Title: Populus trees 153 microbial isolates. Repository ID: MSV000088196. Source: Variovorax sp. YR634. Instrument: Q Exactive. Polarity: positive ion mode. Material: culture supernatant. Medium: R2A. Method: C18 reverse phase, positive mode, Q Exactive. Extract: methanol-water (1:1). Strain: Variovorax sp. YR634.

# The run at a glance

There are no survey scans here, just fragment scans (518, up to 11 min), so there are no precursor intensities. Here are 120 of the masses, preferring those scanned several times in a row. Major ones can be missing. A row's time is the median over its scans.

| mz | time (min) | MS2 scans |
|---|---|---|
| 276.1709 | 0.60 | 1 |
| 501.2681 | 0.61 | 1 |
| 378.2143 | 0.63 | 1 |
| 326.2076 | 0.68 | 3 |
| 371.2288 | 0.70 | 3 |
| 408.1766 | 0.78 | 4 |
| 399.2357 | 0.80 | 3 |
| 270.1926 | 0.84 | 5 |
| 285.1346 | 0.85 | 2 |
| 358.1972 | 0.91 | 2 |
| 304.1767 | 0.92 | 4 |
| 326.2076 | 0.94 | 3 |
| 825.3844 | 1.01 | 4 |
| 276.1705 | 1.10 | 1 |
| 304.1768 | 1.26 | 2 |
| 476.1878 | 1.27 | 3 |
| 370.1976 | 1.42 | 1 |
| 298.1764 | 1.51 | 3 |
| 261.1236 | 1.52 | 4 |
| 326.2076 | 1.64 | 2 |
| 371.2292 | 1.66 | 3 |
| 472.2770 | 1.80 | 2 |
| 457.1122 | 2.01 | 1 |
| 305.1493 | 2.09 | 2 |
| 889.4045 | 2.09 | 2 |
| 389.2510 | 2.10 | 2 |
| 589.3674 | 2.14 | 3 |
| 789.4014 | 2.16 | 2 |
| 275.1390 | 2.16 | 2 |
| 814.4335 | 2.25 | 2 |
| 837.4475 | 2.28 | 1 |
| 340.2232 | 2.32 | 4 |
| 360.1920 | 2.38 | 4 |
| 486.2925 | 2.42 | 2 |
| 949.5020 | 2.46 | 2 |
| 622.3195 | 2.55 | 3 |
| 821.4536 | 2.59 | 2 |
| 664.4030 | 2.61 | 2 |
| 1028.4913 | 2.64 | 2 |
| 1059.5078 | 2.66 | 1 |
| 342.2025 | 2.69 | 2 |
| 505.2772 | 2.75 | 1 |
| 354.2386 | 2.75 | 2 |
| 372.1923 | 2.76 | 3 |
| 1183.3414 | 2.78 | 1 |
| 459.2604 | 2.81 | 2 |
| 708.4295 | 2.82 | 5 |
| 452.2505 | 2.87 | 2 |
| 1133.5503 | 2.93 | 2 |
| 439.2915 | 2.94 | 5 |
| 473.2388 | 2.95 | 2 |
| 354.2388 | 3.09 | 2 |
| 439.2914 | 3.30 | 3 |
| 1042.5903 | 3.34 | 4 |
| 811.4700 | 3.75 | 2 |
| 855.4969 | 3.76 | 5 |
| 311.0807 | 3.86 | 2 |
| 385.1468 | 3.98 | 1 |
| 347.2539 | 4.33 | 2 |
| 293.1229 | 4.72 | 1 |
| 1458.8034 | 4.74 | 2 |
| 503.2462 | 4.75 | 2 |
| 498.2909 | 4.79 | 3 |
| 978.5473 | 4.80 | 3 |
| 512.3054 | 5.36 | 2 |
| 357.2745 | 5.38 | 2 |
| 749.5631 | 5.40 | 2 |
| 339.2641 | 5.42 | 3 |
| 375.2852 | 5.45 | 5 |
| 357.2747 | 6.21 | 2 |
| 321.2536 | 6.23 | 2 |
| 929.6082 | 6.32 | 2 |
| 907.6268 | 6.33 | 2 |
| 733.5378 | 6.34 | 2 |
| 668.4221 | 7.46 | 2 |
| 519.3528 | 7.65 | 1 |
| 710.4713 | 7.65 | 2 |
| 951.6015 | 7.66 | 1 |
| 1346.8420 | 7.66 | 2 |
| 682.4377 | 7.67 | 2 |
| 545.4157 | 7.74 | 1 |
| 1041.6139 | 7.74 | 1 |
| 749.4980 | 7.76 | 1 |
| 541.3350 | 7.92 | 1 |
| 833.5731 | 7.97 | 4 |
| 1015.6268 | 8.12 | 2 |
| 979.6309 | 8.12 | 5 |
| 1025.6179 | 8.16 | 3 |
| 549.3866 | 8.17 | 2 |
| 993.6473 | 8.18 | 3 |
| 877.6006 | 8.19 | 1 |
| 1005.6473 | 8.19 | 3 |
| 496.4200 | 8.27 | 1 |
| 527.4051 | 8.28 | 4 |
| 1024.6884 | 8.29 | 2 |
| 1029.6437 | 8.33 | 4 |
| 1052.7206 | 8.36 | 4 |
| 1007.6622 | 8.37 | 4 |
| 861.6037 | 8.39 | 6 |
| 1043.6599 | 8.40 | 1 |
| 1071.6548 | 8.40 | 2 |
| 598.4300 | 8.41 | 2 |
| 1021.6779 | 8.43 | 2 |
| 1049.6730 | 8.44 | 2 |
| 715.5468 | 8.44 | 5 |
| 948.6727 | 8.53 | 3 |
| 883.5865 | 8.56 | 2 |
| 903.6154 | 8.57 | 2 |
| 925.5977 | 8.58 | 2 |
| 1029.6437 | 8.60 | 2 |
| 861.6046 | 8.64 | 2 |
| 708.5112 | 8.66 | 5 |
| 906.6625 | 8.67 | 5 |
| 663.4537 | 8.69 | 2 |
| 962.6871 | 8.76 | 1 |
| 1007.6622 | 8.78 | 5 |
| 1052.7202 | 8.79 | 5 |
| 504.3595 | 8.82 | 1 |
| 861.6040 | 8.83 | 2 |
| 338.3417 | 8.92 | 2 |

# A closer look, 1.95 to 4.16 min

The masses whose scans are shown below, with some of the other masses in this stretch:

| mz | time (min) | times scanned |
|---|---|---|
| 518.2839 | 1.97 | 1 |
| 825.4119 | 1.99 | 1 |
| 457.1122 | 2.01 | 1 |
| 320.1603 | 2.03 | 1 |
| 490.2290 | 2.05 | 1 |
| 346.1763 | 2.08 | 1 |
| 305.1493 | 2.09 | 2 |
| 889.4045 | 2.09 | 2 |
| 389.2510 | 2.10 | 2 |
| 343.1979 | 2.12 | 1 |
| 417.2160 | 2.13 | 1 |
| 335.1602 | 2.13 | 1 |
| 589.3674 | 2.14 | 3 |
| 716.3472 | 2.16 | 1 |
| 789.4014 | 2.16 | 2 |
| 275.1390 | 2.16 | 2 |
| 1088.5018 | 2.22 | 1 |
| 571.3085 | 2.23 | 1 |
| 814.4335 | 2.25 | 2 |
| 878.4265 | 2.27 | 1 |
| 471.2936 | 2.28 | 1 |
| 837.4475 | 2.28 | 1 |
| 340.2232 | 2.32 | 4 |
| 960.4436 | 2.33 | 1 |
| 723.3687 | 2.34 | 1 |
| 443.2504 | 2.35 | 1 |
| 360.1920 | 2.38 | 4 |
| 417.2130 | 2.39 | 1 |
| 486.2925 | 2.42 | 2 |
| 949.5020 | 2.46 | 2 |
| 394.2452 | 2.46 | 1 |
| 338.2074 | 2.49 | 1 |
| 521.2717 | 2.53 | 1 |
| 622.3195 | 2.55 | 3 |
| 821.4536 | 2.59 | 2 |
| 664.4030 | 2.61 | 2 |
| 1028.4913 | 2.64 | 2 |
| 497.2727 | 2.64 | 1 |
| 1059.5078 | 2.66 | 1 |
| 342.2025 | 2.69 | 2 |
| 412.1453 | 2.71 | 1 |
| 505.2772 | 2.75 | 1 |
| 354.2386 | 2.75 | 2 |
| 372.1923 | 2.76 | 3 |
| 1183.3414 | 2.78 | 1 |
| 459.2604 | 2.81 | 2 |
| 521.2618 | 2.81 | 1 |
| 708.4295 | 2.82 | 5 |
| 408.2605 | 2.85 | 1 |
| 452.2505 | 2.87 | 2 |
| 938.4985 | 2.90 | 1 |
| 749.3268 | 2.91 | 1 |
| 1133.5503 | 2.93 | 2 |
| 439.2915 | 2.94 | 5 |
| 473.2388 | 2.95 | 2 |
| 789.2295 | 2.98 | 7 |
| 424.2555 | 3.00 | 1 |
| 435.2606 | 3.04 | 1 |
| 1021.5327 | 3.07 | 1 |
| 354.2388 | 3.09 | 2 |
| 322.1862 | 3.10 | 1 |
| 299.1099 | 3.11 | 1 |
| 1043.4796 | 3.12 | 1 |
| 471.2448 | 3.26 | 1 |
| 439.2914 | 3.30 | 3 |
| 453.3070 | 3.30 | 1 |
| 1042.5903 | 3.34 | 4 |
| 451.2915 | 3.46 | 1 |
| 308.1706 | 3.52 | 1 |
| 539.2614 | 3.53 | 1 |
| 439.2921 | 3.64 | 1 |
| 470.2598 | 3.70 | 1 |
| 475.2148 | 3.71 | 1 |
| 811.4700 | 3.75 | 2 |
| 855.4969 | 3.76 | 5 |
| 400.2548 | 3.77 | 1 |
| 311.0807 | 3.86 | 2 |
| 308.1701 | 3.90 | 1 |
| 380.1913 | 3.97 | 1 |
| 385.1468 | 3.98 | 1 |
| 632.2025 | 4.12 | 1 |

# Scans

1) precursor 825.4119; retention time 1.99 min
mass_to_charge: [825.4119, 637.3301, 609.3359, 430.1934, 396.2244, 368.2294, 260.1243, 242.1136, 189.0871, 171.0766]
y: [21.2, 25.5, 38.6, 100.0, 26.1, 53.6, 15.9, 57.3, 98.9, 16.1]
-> Fragments with one fitting formula: 171.0766 C7H11N2O3+.

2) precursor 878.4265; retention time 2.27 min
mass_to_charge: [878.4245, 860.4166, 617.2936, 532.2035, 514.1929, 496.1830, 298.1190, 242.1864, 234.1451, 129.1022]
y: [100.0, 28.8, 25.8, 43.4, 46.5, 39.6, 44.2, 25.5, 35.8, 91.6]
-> Neutral losses: H2O to 860.4166. Fragments with one fitting formula: 129.1022 C6H13N2O+.

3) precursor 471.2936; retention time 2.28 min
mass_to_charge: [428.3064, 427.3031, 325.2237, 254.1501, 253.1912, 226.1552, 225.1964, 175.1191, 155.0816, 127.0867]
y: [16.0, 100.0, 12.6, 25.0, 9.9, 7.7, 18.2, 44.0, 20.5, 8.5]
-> Neutral losses: CO2 to 427.3031. Fragments with one fitting formula: 155.0816 C7H11N2O2+, 127.0867 C6H11N2O+. Tentative formulas, best first: C21H39N6O6+, score 0.08.

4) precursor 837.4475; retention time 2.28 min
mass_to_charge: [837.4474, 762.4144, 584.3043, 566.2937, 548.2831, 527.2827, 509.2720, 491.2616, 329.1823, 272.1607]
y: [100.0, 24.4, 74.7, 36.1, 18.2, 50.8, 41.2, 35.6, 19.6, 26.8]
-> Neutral losses: C2H5NO2 to 762.4144.

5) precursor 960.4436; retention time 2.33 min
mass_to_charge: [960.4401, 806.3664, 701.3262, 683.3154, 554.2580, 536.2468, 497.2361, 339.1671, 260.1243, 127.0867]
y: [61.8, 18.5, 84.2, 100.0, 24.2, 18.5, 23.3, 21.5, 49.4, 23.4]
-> Fragments with one fitting formula: 127.0867 C6H11N2O+.

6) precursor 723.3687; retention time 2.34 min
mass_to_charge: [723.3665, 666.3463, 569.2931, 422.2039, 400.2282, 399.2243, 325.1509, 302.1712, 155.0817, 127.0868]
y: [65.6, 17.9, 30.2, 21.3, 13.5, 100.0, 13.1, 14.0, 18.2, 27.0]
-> Fragments with one fitting formula: 155.0817 C7H11N2O2+, 127.0868 C6H11N2O+. Tentative formulas, best first: C32H51N8O11+, score 0.19.

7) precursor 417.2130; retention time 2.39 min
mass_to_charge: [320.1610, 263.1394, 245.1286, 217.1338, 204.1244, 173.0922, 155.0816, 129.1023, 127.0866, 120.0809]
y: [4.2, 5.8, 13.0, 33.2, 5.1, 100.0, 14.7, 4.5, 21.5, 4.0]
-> [M+H]+ of C21H28N4O5; a weak lead is O=C(O)CNC(=O)C1CCCN1C(=O)C(Cc1ccccc1)NC(=O)C1CCCN1 or something close to it. Estimated probability 0.53.

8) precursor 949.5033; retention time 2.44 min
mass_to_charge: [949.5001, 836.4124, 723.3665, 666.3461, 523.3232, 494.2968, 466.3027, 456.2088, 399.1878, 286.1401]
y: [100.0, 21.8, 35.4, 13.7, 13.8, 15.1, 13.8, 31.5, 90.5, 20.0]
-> Best ion formula, uncertain: C43H69N10O14+. Estimated probability 0.53.

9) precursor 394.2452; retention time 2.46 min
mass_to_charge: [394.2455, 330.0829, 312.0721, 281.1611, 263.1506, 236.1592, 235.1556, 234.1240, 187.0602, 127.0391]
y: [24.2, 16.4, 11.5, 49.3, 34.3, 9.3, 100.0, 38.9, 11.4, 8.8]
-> Fragments with one fitting formula: 127.0391 C6H7O3+.

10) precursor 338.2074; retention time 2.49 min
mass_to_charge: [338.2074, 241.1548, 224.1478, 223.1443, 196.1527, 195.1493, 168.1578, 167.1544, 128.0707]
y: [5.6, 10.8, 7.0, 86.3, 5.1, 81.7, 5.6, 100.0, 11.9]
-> C17H28N3O4+; most likely C17H27N3O4 as [M+H]+. No structure assigned. Estimated probability 0.89. Class: Carboxylic acids and derivatives.

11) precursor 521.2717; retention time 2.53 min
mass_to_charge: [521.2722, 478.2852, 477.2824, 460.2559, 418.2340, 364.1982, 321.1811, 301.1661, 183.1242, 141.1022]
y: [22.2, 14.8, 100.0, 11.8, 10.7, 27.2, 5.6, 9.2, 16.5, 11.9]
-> Neutral losses: CO2 to 477.2824. Best ion formula, uncertain: C24H37N6O7+. Estimated probability 0.60.

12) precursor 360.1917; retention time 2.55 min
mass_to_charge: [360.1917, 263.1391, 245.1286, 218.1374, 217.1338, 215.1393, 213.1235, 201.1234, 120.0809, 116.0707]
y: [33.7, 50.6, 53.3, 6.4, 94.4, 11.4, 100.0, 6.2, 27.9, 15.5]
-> [M+H]+ of C19H25N3O4; a weak lead is Pro-Phe-Pro, O=C(NC(Cc1ccccc1)C(=O)N1CCCC1C(=O)O)C1CCCN1 or something close to it. Estimated probability 0.51. Class: Polypeptides.
Possible structures for C19H25N3O4 [M+H]+ (probability): Pro-Phe-Pro, O=C(NC(Cc1ccccc1)C(=O)N1CCCC1C(=O)O)C1CCCN1 0.28; Phe-Pro-Pro, NC(Cc1ccccc1)C(=O)N1CCCC1C(=O)N1CCCC1C(=O)O 0.22; something else 0.50

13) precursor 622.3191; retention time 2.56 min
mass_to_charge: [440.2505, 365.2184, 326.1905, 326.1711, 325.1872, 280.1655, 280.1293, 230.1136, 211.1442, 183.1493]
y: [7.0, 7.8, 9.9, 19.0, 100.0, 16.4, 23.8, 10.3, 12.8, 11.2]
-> C28H44N7O9+; most likely C28H43N7O9 as [M+H]+. No structure assigned. Estimated probability 0.82.

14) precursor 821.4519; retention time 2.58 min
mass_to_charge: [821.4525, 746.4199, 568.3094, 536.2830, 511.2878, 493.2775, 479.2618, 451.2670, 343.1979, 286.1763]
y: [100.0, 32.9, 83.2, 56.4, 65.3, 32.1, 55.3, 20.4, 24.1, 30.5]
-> Neutral losses: C2H5NO2 to 746.4199.

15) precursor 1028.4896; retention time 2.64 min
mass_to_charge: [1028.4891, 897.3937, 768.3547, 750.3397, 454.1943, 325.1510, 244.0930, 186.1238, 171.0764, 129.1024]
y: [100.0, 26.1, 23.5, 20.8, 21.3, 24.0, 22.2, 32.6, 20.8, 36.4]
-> Fragments with one fitting formula: 171.0764 C7H11N2O3+, 129.1024 C6H13N2O+.

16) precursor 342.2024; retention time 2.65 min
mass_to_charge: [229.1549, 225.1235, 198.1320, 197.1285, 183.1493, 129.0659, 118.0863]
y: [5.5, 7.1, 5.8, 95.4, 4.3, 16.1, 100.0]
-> Best ion formula, uncertain: C16H28N3O5+. Estimated probability 0.85.

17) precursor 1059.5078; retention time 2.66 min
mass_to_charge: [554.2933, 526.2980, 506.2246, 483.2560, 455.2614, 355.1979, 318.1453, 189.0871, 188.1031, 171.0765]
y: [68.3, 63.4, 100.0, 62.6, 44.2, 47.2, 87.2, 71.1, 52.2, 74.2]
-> Best ion formula, uncertain: C44H76N8NaO20+. This ion alone may not settle the call. Estimated probability 0.58.

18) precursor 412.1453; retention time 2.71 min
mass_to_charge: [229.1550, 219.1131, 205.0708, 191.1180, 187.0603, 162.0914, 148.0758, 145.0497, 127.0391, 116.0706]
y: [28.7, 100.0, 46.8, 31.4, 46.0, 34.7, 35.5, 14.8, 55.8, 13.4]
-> Fragments with one fitting formula: 145.0497 C6H9O4+, 127.0391 C6H7O3+, 116.0706 C5H10NO2+.

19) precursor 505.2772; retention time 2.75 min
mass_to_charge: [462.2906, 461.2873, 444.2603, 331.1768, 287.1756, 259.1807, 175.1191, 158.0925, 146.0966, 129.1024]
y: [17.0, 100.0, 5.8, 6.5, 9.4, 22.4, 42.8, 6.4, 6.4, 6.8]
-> Neutral losses: CO2 to 461.2873. C24H37N6O6+; most likely C24H36N6O6 as [M+H]+. No structure assigned. Estimated probability 0.87.

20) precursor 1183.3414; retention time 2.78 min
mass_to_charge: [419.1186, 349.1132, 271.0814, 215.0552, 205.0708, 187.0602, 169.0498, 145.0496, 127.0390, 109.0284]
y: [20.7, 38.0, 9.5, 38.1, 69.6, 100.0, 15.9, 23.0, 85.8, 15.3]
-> Fragments with one fitting formula: 169.0498 C8H9O4+, 127.0390 C6H7O3+, 109.0284 C6H5O2+.

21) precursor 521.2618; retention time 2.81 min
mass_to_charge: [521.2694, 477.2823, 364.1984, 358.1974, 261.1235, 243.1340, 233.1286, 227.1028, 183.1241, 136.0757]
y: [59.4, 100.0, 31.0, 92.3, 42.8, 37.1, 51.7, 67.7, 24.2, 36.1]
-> Fragments with one fitting formula: 136.0757 C8H10NO+. Often a marker: 136.0757 (tyrosine immonium); isomers are possible.

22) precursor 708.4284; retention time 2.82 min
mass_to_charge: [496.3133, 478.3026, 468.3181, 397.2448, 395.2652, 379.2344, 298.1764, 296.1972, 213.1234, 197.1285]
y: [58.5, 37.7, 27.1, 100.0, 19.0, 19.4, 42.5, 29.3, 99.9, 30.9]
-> [M+H]+ of C34H57N7O9; probably CC(C)C(NC(=O)C(NC(=O)C1CCCN1C(=O)C(N)C(C)O)C(C)C)C(=O)NC(C(=O)N1CCCC1C(=O)N1CCCC1C(=O)O)C(C)C or a near isomer. Estimated probability 0.79. Class: Polypeptides.

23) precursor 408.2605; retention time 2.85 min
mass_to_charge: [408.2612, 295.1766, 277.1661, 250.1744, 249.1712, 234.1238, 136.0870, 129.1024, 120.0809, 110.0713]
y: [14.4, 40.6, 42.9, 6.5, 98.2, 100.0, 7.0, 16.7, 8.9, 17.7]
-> C20H34N5O4+; most likely C20H33N5O4 as [M+H]+. No structure assigned. Estimated probability 0.85.

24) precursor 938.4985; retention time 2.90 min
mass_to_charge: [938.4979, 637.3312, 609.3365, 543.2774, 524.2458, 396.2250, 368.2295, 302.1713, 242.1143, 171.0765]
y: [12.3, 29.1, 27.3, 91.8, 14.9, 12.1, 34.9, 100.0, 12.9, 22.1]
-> Fragments with one fitting formula: 171.0765 C7H11N2O3+.

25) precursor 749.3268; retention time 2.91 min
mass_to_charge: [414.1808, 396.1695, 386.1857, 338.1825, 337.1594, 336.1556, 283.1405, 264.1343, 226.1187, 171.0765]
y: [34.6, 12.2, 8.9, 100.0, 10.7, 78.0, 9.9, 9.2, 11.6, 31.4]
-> Fragments with one fitting formula: 171.0765 C7H11N2O3+.

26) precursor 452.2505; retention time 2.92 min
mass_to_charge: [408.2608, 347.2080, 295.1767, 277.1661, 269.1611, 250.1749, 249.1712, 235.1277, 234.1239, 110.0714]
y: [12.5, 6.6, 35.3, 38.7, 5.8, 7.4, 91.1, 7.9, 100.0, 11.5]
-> Neutral losses: CO2 to 408.2608, C8H13NO5 to 249.1712. Best ion formula, uncertain: C21H34N5O6+. Estimated probability 0.60.

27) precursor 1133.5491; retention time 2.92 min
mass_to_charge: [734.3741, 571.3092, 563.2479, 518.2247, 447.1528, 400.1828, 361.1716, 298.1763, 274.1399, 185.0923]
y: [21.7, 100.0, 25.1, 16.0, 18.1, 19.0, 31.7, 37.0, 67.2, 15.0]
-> Unknown.

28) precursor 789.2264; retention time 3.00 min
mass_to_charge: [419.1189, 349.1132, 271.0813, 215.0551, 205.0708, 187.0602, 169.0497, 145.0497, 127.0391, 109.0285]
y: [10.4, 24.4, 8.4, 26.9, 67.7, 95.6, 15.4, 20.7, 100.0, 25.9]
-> Fragments with one fitting formula: 169.0497 C8H9O4+, 145.0497 C6H9O4+, 127.0391 C6H7O3+, 109.0285 C6H5O2+.

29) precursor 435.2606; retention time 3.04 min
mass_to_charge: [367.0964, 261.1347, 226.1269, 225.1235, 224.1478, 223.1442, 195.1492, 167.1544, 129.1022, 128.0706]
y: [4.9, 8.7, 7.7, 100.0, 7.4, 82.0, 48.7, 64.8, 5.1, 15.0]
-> C22H35N4O5+; most likely C22H34N4O5 as [M+H]+. No structure assigned. Estimated probability 0.81.

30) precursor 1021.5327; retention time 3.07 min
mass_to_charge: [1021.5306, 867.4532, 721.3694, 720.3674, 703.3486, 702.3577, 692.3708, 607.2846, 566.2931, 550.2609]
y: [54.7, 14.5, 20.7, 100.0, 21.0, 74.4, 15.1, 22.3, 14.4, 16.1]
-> Unknown.

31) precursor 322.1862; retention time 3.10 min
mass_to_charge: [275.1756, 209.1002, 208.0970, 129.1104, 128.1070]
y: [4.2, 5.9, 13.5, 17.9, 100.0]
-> Fragments with one fitting formula: 128.1070 C7H14NO+. Tentative formulas, best first: C14H28NO7+, score 0.86.

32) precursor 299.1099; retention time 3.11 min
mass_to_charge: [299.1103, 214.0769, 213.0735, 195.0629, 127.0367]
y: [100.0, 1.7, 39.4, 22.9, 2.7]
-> Likely 3R-[3R-(3R-Hydroxybutyryloxy)-butyryloxy)buteric acid, CC(O)CC(=O)OC(C)CC(=O)OC(C)CC(=O)O (C12H20O7, [M+Na]+). Estimated probability 0.71.
Possible structures for C12H20O7 [M+Na]+ (probability): 3R-[3R-(3R-Hydroxybutyryloxy)-butyryloxy)buteric acid, CC(O)CC(=O)OC(C)CC(=O)OC(C)CC(=O)O 0.71; something else 0.29

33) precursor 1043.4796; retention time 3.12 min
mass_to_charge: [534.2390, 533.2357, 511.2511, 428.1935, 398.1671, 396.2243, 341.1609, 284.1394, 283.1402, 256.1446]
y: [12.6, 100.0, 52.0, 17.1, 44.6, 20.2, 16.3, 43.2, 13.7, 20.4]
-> C50H71N6O18+; most likely C25H35N3O9 as [2M+H]+. No structure assigned. This ion alone may not settle the call. Estimated probability 0.74.

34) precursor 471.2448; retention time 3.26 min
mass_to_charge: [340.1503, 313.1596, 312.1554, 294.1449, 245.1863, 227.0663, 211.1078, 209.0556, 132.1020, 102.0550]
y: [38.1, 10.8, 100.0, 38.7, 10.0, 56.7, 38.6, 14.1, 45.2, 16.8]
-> Best ion formula, uncertain: C21H35N4O8+. Estimated probability 0.58.

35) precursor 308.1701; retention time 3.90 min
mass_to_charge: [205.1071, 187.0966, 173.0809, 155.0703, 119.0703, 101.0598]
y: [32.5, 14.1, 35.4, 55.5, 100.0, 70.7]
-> C13H26NO7+; most likely C13H22O7 as [M+NH4]+. No structure assigned. Estimated probability 0.98. Class: Carboxylic acids and derivatives.
Possible structures for C13H22O7 [M+NH4]+ (probability): COC(=O)CC(C)OC(=O)CC(C)OC(=O)CC(C)O 0.51; something else 0.49

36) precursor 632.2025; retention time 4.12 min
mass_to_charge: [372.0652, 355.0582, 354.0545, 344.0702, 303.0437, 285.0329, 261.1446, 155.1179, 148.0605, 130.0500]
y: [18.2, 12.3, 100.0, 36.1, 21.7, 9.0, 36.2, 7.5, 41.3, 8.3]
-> Fragments with one fitting formula: 155.1179 C8H15N2O+, 148.0605 C5H10NO4+, 130.0500 C5H8NO3+. Tentative formulas, best first: C28H34N5O10S+, score 0.10.

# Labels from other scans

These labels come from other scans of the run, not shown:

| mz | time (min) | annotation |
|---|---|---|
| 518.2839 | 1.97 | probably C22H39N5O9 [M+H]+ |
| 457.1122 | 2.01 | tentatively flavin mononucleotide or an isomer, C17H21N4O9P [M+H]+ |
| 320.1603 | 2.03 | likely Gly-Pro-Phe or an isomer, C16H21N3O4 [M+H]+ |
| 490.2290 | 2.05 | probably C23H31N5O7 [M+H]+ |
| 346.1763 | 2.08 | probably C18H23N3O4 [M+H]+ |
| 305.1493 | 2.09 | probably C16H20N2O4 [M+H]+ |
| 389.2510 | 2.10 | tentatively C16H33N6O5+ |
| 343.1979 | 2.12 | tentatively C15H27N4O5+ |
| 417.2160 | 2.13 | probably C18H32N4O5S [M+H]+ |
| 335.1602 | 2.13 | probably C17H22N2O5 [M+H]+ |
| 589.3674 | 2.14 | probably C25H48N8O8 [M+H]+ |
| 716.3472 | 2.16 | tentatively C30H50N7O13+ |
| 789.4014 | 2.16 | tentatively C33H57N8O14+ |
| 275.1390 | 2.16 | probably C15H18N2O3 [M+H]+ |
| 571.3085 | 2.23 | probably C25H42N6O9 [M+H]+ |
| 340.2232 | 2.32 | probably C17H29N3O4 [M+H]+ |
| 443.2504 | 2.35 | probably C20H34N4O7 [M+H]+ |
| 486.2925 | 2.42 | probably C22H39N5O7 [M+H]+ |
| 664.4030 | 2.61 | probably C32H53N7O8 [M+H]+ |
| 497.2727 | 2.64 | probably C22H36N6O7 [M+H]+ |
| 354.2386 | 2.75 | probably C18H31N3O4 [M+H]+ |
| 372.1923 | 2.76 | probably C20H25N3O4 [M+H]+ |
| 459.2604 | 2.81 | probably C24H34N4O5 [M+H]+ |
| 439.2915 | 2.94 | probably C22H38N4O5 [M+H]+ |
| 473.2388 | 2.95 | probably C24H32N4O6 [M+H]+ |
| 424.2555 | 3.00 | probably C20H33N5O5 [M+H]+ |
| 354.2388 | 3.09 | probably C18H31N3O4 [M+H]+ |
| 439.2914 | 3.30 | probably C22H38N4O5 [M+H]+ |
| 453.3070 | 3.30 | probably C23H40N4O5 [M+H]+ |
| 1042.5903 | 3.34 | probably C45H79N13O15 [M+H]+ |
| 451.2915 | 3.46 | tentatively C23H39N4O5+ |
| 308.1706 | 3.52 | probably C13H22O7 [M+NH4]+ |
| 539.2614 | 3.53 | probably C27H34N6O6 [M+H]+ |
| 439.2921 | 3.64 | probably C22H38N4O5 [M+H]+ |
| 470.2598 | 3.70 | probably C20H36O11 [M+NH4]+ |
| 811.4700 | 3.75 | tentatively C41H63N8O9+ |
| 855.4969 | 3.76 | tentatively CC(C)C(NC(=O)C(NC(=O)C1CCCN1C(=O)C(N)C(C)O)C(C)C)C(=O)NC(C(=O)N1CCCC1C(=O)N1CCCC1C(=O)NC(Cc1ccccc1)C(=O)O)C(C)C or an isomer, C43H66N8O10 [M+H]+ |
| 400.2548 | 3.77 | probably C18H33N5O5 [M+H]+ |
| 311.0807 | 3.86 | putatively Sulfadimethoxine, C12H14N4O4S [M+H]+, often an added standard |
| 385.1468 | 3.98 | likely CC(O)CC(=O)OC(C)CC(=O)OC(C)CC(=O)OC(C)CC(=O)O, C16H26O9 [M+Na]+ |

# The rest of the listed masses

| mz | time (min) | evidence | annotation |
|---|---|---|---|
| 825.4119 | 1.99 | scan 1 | not assigned |
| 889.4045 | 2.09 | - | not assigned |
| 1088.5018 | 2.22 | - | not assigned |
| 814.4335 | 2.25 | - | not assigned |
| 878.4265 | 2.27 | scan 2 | not assigned |
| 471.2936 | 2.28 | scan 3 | not assigned |
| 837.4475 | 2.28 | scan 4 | not assigned |
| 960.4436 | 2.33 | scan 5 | not assigned |
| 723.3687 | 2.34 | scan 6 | not assigned |
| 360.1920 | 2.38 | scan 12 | tentatively Pro-Phe-Pro or an isomer, C19H25N3O4 [M+H]+ |
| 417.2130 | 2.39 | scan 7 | tentatively O=C(O)CNC(=O)C1CCCN1C(=O)C(Cc1ccccc1)NC(=O)C1CCCN1 or an isomer, C21H28N4O5 [M+H]+ |
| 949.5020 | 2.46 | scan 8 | tentatively C43H69N10O14+ |
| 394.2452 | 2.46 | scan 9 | not assigned |
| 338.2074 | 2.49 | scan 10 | probably C17H27N3O4 [M+H]+ |
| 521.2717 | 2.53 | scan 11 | tentatively C24H37N6O7+ |
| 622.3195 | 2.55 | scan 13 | probably C28H43N7O9 [M+H]+ |
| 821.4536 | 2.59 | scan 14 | not assigned |
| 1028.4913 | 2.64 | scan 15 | not assigned |
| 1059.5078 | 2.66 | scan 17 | tentatively C44H76N8NaO20+ |
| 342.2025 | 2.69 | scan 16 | tentatively C16H28N3O5+ |
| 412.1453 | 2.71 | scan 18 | not assigned |
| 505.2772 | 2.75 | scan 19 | probably C24H36N6O6 [M+H]+ |
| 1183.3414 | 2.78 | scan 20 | not assigned |
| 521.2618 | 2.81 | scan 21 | not assigned |
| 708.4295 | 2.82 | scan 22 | likely CC(C)C(NC(=O)C(NC(=O)C1CCCN1C(=O)C(N)C(C)O)C(C)C)C(=O)NC(C(=O)N1CCCC1C(=O)N1CCCC1C(=O)O)C(C)C or an isomer, C34H57N7O9 [M+H]+ |
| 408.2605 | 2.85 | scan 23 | probably C20H33N5O4 [M+H]+ |
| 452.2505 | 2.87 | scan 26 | tentatively C21H34N5O6+ |
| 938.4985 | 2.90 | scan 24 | not assigned |
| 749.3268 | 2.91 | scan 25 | not assigned |
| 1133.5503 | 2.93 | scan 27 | not assigned |
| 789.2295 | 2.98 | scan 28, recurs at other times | not assigned (perhaps background, or a peak's tail) |
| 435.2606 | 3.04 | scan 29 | probably C22H34N4O5 [M+H]+ |
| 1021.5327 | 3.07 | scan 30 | not assigned |
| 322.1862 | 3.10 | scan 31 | not assigned |
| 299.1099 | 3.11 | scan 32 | likely 3R-[3R-(3R-Hydroxybutyryloxy)-butyryloxy)buteric acid, C12H20O7 [M+Na]+ |
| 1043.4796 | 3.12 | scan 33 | probably C25H35N3O9 [2M+H]+ |
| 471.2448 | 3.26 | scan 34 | tentatively C21H35N4O8+ |
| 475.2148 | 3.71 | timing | probably [M+Na]+ of the molecule that gives 470.2598 (C20H36O11) |
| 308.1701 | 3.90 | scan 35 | probably C13H22O7 [M+NH4]+ |
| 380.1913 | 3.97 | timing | probably [M+NH4]+ of the molecule that gives 385.1468 (C16H26O9) |
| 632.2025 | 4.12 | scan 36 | not assigned |

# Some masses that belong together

- At 3.70 min, 2 masses probably come from one molecule, C20H36O11: 470.2598 [M+NH4]+ and 475.2148 [M+Na]+.
- At 3.98 min, 2 masses probably come from one molecule, likely CC(O)CC(=O)OC(C)CC(=O)OC(C)CC(=O)OC(C)CC(=O)O (C16H26O9): 385.1468 [M+Na]+ and 380.1913 [M+NH4]+.